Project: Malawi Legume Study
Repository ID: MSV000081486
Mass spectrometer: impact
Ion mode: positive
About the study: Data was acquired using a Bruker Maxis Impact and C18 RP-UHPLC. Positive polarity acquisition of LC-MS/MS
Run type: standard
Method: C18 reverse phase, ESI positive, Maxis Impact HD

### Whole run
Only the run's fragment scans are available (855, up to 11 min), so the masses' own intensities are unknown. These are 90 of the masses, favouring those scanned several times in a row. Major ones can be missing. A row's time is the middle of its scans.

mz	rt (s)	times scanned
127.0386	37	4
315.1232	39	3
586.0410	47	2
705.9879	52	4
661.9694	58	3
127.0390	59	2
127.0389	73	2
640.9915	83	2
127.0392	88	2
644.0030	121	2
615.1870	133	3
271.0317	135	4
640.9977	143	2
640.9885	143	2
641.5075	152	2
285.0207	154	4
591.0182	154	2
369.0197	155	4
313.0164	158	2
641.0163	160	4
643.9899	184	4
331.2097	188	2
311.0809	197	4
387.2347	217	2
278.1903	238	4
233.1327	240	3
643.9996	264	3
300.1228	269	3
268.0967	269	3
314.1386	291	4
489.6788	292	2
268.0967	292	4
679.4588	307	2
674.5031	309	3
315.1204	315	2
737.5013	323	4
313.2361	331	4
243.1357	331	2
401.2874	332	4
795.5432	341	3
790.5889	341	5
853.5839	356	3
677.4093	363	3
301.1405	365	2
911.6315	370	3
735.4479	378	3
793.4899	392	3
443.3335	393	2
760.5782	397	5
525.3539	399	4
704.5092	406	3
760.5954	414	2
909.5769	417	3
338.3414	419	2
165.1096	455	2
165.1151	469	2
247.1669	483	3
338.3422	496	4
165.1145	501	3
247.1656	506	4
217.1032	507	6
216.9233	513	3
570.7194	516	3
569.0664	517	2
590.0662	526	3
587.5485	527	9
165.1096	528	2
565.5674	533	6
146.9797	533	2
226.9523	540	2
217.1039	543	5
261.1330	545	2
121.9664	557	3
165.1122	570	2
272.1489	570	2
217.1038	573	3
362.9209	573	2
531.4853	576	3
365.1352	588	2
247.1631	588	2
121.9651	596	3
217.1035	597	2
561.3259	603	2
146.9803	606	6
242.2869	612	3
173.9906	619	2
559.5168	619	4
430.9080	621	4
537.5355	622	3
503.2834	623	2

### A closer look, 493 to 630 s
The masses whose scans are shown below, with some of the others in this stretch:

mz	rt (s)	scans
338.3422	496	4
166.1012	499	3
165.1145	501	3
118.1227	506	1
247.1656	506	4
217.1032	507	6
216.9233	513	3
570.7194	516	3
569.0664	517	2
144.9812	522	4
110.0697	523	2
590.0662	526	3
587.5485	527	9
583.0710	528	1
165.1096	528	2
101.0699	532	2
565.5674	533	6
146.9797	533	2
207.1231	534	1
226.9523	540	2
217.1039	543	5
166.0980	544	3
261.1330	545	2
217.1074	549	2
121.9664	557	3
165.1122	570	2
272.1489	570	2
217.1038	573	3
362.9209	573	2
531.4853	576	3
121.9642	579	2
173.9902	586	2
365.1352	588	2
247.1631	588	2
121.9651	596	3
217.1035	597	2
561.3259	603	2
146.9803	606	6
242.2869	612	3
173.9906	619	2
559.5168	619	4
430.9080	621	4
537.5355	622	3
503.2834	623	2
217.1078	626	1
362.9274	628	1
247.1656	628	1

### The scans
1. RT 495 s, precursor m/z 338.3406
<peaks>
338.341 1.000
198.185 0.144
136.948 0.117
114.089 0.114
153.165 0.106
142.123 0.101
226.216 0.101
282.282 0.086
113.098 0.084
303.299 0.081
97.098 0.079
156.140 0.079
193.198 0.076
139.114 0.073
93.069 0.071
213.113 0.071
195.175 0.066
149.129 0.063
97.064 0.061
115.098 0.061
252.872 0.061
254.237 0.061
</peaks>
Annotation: Ion formula C22H44NO+; adduct and structure open. A better scan would help confirm this.

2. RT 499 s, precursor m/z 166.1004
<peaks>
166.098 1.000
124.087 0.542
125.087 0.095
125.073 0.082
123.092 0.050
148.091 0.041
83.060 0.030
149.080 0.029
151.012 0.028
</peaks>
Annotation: No annotation.

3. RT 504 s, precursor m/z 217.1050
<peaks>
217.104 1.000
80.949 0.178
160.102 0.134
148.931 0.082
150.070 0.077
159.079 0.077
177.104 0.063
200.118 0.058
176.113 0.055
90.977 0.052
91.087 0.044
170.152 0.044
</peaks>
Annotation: Likely inorganic or metal-containing ion. A better scan would help confirm this. (p = 0.77)

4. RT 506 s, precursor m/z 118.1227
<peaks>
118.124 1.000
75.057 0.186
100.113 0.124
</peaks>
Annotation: Likely formula C6H15NO ([M+H]+, ion C6H16NO+).

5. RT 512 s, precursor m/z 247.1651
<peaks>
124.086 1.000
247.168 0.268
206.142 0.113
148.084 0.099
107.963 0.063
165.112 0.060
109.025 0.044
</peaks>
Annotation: Ion formula probably C12H19N6+. A better scan would help confirm this. (p = 0.82).
Peak formulas, by exact mass:
  247.168 precursor
  206.142 C10H16N5+ (loss of C2H3N)
  165.112 C8H13N4+ (loss of C4H6N2)
  124.086 C6H10N3+

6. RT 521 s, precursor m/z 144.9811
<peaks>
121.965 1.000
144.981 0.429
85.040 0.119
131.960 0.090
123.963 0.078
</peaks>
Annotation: Likely inorganic or metal-containing ion. (p = 0.80)

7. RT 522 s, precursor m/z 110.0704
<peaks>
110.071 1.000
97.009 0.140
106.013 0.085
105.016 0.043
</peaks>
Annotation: Ion formula C5H8N3+; adduct and structure open. A better scan would help confirm this.

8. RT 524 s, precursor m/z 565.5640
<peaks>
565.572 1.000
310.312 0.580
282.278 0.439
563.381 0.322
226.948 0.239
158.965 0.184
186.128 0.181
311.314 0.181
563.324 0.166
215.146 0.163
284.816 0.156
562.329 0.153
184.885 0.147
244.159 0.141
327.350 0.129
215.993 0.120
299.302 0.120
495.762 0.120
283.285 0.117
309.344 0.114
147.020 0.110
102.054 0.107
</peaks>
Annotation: Ion formula probably C36H73N2O2+. A better scan would help confirm this.

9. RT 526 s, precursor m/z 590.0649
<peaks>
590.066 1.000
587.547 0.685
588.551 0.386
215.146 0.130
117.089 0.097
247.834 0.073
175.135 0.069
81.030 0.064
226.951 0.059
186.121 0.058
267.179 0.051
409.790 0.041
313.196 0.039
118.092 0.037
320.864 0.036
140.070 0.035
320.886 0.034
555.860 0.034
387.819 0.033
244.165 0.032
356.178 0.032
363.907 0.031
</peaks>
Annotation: Likely inorganic or metal-containing ion. (p = 0.80)

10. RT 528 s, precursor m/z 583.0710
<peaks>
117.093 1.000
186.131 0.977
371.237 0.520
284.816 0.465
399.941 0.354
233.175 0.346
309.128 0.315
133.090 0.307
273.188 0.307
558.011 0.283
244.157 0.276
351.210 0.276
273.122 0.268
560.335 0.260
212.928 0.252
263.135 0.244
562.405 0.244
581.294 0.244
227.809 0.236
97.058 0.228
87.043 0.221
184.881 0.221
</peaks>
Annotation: Likely inorganic or metal-containing ion. A better scan would help confirm this. (p = 0.56)

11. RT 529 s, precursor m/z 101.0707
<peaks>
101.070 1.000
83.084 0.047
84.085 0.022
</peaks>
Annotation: Ion formula probably C4H9N2O+. A better scan would help confirm this.

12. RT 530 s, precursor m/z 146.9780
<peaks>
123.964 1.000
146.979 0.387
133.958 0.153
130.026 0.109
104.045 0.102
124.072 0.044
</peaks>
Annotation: Likely inorganic or metal-containing ion. (p = 0.80)

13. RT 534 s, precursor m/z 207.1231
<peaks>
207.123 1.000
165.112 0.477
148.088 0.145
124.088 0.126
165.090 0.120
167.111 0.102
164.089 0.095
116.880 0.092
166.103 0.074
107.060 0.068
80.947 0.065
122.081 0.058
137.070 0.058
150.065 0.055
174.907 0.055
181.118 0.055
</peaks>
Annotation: Ion formula C10H15N4O+; adduct and structure open. A better scan would help confirm this.

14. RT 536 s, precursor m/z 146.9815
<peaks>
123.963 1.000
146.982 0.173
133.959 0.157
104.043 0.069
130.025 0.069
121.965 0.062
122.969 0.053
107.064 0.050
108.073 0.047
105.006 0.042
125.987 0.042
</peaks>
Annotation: Likely inorganic or metal-containing ion. (p = 0.80)

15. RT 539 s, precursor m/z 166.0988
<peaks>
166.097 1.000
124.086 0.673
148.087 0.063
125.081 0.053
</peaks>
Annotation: Ion formula probably C8H12N3O+. A better scan would help confirm this. (p = 0.57).
Peak formulas, by exact mass:
  166.097 precursor
  148.087 C8H10N3+ (loss of H2O)
  124.086 C6H10N3+ (loss of C2H2O)

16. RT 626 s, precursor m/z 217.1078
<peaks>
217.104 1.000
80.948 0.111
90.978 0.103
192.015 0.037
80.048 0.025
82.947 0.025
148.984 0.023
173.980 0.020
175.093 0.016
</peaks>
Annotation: Likely inorganic or metal-containing ion. A better scan would help confirm this. (p = 0.70)

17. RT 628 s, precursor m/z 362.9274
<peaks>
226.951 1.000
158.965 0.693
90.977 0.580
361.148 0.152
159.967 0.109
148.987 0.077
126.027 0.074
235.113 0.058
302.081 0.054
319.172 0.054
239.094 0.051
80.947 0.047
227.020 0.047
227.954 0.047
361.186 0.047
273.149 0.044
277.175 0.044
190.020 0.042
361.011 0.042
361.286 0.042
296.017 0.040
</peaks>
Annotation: Likely salt cluster ion. (p = 0.80)

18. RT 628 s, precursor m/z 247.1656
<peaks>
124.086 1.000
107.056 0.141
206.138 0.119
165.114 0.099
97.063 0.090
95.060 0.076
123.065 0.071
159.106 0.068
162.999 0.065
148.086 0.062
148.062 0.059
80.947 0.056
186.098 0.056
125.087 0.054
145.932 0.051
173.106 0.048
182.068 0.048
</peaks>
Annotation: Ion formula C12H19N6+; adduct and structure open. A better scan would help confirm this.

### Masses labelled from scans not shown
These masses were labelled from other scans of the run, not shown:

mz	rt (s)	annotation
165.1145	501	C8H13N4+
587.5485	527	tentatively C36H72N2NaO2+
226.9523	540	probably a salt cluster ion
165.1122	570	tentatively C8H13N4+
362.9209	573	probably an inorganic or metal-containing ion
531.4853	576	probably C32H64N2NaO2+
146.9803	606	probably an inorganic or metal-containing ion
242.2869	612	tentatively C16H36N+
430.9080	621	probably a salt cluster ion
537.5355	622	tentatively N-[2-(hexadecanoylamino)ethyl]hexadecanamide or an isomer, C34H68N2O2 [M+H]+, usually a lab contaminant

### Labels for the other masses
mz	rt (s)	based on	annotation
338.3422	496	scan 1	probably C22H44NO+
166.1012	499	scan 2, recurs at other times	unlabelled (perhaps background, or a peak's tail)
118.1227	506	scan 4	probably C6H15NO [M+H]+
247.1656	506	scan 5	tentatively C12H19N6+
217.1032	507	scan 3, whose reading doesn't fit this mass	unlabelled
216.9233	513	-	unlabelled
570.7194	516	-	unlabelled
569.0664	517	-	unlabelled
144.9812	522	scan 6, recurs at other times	probably an inorganic or metal-containing ion (perhaps background, or a peak's tail)
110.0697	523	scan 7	probably C5H8N3+
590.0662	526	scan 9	probably an inorganic or metal-containing ion
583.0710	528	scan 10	probably an inorganic or metal-containing ion
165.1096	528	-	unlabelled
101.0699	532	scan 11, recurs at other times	tentatively C4H9N2O+ (perhaps background, or a peak's tail)
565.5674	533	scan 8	tentatively C36H73N2O2+
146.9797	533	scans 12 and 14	probably an inorganic or metal-containing ion
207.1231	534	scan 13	probably C10H15N4O+
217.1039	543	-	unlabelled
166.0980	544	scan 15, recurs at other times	tentatively C8H12N3O+ (perhaps background, or a peak's tail)
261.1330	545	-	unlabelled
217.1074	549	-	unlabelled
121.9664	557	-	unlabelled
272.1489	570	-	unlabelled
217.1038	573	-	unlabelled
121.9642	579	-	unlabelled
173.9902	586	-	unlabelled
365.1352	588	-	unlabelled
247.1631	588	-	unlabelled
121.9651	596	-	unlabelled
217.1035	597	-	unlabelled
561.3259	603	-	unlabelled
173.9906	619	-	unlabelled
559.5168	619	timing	probably [M+Na]+ of the molecule that gives 537.5355 (tentatively N-[2-(hexadecanoylamino)ethyl]hexadecanamide or an isomer), usually a lab contaminant
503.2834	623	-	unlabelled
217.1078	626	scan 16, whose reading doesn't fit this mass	unlabelled
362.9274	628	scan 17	probably a salt cluster ion
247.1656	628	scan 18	probably C12H19N6+

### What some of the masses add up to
- At 622 s, 2 masses probably come from one molecule, tentatively N-[2-(hexadecanoylamino)ethyl]hexadecanamide or an isomer (C34H68N2O2), usually a lab contaminant: 537.5355 [M+H]+ and 559.5168 [M+Na]+.